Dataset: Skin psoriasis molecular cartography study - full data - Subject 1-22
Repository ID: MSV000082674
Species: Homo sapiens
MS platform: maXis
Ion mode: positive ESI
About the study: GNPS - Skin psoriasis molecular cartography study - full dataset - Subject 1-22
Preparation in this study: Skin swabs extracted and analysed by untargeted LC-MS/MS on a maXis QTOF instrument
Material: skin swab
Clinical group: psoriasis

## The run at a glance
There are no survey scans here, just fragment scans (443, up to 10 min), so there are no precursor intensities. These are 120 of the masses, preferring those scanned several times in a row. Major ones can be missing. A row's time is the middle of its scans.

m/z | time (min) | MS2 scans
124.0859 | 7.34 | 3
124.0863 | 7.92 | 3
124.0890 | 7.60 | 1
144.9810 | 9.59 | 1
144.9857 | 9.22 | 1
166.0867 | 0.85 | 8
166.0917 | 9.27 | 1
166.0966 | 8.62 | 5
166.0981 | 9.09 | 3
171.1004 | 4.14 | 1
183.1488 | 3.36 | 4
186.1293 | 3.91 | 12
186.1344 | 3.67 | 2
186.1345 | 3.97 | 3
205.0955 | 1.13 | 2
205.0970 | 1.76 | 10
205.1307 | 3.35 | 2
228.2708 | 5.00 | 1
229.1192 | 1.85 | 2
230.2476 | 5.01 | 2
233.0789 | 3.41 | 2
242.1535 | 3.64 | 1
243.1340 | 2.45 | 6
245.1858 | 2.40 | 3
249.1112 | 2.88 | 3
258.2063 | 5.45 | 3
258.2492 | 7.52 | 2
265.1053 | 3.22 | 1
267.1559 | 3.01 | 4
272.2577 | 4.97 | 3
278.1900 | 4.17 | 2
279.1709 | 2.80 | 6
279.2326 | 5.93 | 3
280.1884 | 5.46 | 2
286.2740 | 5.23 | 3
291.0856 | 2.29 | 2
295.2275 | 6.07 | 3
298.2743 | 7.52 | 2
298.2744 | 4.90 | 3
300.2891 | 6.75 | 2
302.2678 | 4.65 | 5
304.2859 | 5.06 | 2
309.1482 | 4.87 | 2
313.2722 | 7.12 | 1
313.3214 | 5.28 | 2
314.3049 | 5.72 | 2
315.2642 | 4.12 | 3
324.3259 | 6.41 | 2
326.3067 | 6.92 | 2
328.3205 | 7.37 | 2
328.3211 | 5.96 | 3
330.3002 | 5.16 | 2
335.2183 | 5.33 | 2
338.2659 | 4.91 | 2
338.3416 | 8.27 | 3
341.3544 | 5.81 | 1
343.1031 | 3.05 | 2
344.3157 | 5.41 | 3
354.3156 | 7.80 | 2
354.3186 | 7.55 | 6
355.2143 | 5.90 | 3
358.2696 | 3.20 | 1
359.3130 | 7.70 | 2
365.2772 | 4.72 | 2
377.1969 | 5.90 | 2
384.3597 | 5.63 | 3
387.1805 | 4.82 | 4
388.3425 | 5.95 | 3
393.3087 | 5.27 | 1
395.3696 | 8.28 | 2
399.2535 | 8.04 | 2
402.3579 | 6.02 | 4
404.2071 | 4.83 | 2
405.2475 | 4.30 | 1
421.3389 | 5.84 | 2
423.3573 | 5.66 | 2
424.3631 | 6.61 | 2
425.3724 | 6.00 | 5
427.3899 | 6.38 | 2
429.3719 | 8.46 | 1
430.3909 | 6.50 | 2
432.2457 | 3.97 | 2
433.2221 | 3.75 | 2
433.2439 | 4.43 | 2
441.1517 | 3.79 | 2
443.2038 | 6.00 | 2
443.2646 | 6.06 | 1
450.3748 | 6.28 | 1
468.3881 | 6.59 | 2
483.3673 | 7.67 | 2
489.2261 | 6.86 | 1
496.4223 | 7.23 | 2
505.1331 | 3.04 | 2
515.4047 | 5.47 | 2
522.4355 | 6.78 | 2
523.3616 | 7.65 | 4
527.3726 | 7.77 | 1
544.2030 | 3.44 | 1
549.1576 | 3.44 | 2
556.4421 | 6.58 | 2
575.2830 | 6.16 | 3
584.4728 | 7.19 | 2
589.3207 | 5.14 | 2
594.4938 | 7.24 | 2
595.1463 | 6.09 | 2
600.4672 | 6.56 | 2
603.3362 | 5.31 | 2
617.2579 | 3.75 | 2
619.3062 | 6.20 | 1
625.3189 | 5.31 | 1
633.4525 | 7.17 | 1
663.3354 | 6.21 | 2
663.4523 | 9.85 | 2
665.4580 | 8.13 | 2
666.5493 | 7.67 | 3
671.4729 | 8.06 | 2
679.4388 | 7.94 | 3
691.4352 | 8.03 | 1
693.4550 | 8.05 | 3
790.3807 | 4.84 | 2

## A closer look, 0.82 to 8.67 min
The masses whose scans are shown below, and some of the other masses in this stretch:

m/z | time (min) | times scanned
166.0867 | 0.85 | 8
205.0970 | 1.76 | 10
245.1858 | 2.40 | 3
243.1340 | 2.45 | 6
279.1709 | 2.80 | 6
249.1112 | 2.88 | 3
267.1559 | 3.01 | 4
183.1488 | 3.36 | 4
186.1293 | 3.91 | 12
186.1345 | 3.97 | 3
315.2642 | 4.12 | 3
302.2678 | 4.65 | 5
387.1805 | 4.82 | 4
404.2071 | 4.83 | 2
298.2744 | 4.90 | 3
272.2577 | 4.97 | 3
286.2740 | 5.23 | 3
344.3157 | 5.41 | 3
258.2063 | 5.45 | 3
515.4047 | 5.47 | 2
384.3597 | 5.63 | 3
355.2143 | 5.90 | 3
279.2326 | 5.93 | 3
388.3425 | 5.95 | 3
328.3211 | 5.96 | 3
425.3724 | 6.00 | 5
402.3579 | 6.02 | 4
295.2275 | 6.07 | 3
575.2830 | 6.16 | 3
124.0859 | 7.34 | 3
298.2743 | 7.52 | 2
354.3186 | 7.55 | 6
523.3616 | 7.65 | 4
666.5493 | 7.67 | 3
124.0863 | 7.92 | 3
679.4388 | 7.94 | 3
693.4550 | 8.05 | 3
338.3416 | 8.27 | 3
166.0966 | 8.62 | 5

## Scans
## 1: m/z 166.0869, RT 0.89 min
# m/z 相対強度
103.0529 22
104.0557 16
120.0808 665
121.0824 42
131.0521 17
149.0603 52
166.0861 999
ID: [M+H]+ of C9H11NO2: Phenylalanine, NC(Cc1ccccc1)C(=O)O. (p = 0.93). Class: Carboxylic acids and derivatives.
Assigned peaks: 120.0808 = C8H10N+ phenylalanine immonium; 149.0603 = C9H9O2+; 166.0861 = C9H12NO2+ (precursor)
Chance of each structure for C9H11NO2 [M+H]+: 0.93 Phenylalanine, NC(Cc1ccccc1)C(=O)O; 0.07 other

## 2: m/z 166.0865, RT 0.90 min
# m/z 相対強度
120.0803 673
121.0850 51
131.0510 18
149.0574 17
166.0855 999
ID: [M+H]+ of C9H11NO2: Phenylalanine, NC(Cc1ccccc1)C(=O)O. (p = 0.93). Class: Carboxylic acids and derivatives.
Assigned peaks: 120.0803 = C8H10N+ phenylalanine immonium; 166.0855 = C9H12NO2+ (precursor)
Chance of each structure for C9H11NO2 [M+H]+: 0.93 Phenylalanine, NC(Cc1ccccc1)C(=O)O; 0.07 other

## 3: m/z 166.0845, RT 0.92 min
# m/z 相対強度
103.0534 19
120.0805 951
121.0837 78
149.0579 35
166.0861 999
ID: [M+H]+ of C9H11NO2: Phenylalanine, NC(Cc1ccccc1)C(=O)O. (p = 0.93). Class: Carboxylic acids and derivatives.
Assigned peaks: 120.0805 = C8H10N+ phenylalanine immonium; 166.0861 = C9H12NO2+ (precursor)
Chance of each structure for C9H11NO2 [M+H]+: 0.93 Phenylalanine, NC(Cc1ccccc1)C(=O)O; 0.07 other

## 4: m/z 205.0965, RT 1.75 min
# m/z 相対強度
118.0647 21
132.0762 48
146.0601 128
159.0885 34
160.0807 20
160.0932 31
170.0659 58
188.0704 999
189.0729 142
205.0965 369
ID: Putatively Tryptophan (C11H12N2O2, [M+H]+): NC(Cc1c[nH]c2ccccc12)C(=O)O The isomer O=C(O)CNCc1c[nH]c2ccccc12 fits about as well. Belongs to Indoles and derivatives.
Assigned peaks: 118.0647 = C8H8N+; 146.0601 = C9H8NO+; 188.0704 = C11H10NO2+; 205.0965 = C11H13N2O2+ (precursor)

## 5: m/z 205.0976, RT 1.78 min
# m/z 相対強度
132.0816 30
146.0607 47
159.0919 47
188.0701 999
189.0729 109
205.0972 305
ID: C11H12N2O2, seen as [M+H]+. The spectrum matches Tryptophan, NC(Cc1c[nH]c2ccccc12)C(=O)O (MSI level 2). Class: Organoheterocyclic compounds > Indoles and derivatives.
Assigned peaks: 132.0816 = C9H10N+ (piece *Cc1c[nH]c2ccccc12); 146.0607 = C9H8NO+; 159.0919 = C10H11N2+ tryptophan immonium; 188.0701 = C11H10NO2+; 205.0972 = C11H13N2O2+ (precursor)

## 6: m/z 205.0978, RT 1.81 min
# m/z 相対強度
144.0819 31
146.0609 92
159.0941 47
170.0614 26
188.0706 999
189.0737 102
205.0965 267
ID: Tryptophan, C11H12N2O2, [M+H]+, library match (level 2). SMILES C(N)(Cc1c[nH]c2ccccc12)C(=O)O. (Organoheterocyclic compounds / Indoles and derivatives).
Assigned peaks: 144.0819 = C10H10N+; 146.0609 = C9H8NO+; 188.0706 = C11H10NO2+; 205.0965 = C11H13N2O2+ (precursor)

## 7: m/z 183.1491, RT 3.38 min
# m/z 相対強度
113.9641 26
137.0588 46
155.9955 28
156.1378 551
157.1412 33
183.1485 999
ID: Likely formula C10H18N2O ([M+H]+, ion C10H19N2O+). (p = 0.93).
Assigned peaks: 156.1378 = C9H18NO+; 183.1485 = C10H19N2O+ (precursor)

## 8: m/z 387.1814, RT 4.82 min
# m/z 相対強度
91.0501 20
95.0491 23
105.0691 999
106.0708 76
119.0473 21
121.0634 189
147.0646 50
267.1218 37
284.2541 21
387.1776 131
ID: Likely formula C22H26O6 ([M+H]+, ion C22H27O6+). (p = 0.90).
Assigned peaks: 105.0691 = C8H9+; 121.0634 = C8H9O+; 147.0646 = C6H11O4+; 387.1776 = C22H27O6+ (precursor)
Chance of each structure for C22H26O6 [M+H]+: 0.51 Cc1ccc(C2OC3COC(c4ccc(C)cc4)OC3C(C(O)CO)O2)cc1; 0.05 Cc1ccc(C2OCC(C3OC(c4ccc(C)cc4)OC3C(O)CO)O2)cc1; 0.04 Cc1ccc(C2OCC(C(O)C(O)C3COC(c4ccc(C)cc4)O3)O2)cc1; 0.40 other

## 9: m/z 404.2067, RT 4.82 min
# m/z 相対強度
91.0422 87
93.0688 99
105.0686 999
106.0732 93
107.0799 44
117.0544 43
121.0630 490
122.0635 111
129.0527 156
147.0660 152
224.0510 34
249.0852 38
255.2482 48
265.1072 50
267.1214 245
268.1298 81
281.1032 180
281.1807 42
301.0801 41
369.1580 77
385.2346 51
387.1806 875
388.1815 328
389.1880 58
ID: Appears at about the same time as scan 8, and together they fit one molecule, C22H26O6, as [M+H]+ there and [M+NH4]+ here. That would make the ion C22H30NO6+.
Assigned peaks: 93.0688 = C7H9+; 105.0686 = C8H9+; 117.0544 = C5H9O3+; 147.0660 = C6H11O4+; 265.1072 = C14H17O5+; 267.1214 = C14H19O5+; 281.1032 = C14H17O6+; 387.1806 = C22H27O6+
Chance of each structure for C22H26O6 [M+NH4]+: 0.47 Cc1ccc(C2OC3COC(c4ccc(C)cc4)OC3C(C(O)CO)O2)cc1; 0.06 Cc1cccc(C2OC3COC(c4cccc(C)c4)OC3C(C(O)CO)O2)c1; 0.05 Cc1ccccc1C1OC2COC(c3ccccc3C)OC2C(C(O)CO)O1; 0.04 Cc1ccc(C2OCC(C3OC(c4ccc(C)cc4)OC3C(O)CO)O2)cc1; 0.38 other

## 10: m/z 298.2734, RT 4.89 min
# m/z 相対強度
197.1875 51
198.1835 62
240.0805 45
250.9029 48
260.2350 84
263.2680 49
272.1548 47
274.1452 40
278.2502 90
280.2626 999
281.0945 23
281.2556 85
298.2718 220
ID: Composition C18H36NO2+; not identified further. (p = 0.98).
Assigned peaks: 198.1835 = C12H24NO+; 280.2626 = C18H34NO+; 298.2718 = C18H36NO2+ (precursor)
Chance of each structure for C18H35NO2 [M+H]+: 0.16 Cassine, CC(=O)CCCCCCCCCCC1CCC(O)C(C)N1; 0.84 other

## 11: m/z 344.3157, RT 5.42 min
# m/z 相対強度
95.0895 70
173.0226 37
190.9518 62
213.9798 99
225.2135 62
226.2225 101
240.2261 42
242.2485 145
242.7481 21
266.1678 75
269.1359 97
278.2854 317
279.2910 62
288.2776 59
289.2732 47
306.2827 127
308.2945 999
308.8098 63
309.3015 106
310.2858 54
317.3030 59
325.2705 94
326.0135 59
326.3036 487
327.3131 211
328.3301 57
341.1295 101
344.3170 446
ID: Likely formula C20H41NO3 ([M+H]+, ion C20H42NO3+). (p = 0.93).
Assigned peaks: 242.2485 = C15H32NO+; 278.2854 = C19H36N+; 289.2732 = C17H37O3+; 308.2945 = C20H38NO+; 317.3030 = C19H41O3+; 326.3036 = C20H40NO2+; 344.3170 = C20H42NO3+ (precursor)

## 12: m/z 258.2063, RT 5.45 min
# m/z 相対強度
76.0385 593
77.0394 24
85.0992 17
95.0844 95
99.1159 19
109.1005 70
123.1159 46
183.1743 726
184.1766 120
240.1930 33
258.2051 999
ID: Composition C14H28NO3+; not identified further. (p = 1.00). Class: Carboxylic acids and derivatives.
Assigned peaks: 76.0385 = C2H6NO2+; 95.0844 = C7H11+; 109.1005 = C8H13+; 123.1159 = C9H15+; 183.1743 = C12H23O+; 258.2051 = C14H28NO3+ (precursor)

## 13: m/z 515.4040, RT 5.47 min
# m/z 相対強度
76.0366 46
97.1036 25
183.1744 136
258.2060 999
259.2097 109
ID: Composition C28H55N2O6+; not identified further. (p = 0.99). Class: Carboxylic acids and derivatives.
Assigned peaks: 183.1744 = C12H23O+; 258.2060 = C14H28NO3+

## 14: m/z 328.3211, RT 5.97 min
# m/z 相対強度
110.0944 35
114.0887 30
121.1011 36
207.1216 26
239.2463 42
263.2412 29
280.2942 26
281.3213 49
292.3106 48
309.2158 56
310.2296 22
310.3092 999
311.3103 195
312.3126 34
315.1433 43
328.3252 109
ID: Composition C20H42NO2+; not identified further. (p = 0.98).
Assigned peaks: 310.3092 = C20H40NO+
Chance of each structure for C20H41NO2 [M+H]+: 0.14 N,N-Dimethylsphingosine, CCCCCCCCCCCCCC=CC(O)C(CO)N(C)C; 0.05 6-(tetradecylamino)hexanoic acid, CCCCCCCCCCCCCCNCCCCCC(=O)O; 0.04 2-aminoicosanoic acid, CCCCCCCCCCCCCCCCCCC(N)C(=O)O; 0.77 other

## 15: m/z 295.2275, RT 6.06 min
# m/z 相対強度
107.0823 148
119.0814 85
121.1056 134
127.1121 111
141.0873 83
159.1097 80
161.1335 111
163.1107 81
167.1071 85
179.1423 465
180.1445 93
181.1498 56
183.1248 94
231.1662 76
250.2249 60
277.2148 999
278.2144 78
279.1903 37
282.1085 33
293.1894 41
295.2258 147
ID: Composition C18H31O3+; not identified further. (p = 0.98).
Assigned peaks: 127.1121 = C8H15O+; 161.1335 = C12H17+; 163.1107 = C11H15O+; 167.1071 = C10H15O2+; 179.1423 = C12H19O+; 277.2148 = C18H29O2+; 295.2258 = C18H31O3+ (precursor)

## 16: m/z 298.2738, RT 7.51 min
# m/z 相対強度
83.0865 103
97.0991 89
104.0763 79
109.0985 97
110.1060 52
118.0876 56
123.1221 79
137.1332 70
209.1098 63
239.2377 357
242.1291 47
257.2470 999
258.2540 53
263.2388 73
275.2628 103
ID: Composition C18H36NO2+; not identified further. (p = 0.95).
Assigned peaks: 83.0865 = C6H11+; 137.1332 = C10H17+; 239.2377 = C16H31O+; 257.2470 = C16H33O2+

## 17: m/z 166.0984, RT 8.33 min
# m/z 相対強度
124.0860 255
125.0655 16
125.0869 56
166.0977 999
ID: Likely formula C8H11N3O ([M+H]+, ion C8H12N3O+). (p = 1.00). Class: Organonitrogen compounds.
Assigned peaks: 124.0860 = C6H10N3+; 166.0977 = C8H12N3O+ (precursor)
Chance of each structure for C8H11N3O [M+H]+: 0.05 N-(4,6-dimethylpyrimidin-2-yl)acetamide, CC(=O)Nc1nc(C)cc(C)n1; 0.05 N-(2,5-dimethylpyrimidin-4-yl)acetamide, CC(=O)Nc1nc(C)ncc1C (in silico); 0.90 other

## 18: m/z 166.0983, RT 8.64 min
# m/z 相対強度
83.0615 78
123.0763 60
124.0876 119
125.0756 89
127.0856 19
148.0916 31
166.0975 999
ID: Composition C8H12N3O+; not identified further. (p = 1.00).
Assigned peaks: 83.0615 = C4H7N2+; 124.0876 = C6H10N3+; 127.0856 = C6H11N2O+; 166.0975 = C8H12N3O+ (precursor)

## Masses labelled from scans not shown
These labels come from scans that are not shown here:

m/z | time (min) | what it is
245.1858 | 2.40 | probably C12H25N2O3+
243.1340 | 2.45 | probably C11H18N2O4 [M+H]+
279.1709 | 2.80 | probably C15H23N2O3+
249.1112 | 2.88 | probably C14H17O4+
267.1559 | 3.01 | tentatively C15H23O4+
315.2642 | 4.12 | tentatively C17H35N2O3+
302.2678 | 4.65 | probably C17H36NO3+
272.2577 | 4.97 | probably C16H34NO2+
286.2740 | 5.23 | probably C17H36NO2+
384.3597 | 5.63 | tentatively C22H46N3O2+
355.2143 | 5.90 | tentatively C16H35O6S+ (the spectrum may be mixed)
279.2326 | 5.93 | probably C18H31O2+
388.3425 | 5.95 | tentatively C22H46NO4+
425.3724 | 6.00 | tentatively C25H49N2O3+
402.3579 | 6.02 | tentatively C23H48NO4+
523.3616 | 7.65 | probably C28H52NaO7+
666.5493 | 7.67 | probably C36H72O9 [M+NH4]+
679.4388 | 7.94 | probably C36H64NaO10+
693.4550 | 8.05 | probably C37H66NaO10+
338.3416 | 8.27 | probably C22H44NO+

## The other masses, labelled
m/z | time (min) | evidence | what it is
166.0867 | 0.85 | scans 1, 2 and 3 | Phenylalanine, C9H11NO2 [M+H]+
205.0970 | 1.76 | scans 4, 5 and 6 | putatively Tryptophan or an isomer, C11H12N2O2 [M+H]+
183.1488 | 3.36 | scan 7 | probably C10H18N2O [M+H]+
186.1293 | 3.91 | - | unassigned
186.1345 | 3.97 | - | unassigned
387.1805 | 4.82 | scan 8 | probably C22H26O6 [M+H]+
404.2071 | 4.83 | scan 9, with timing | probably [M+NH4]+ of the molecule that gives 387.1805 (C22H26O6)
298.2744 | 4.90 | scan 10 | C18H36NO2+
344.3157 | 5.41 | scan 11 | probably C20H41NO3 [M+H]+
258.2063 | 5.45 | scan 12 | C14H28NO3+
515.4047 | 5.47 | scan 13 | C28H55N2O6+
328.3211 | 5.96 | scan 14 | C20H42NO2+
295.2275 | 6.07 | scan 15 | C18H31O3+
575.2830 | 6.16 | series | likely a PEG-type polymer or detergent, in a series 44.026 Da apart in neutral mass
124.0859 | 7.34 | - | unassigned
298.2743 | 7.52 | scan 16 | C18H36NO2+
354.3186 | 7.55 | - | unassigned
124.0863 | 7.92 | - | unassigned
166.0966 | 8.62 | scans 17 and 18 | probably C8H11N3O [M+H]+

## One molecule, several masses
- At 4.82 min, 2 masses probably come from one molecule, C22H26O6: 387.1805 [M+H]+ and 404.2071 [M+NH4]+.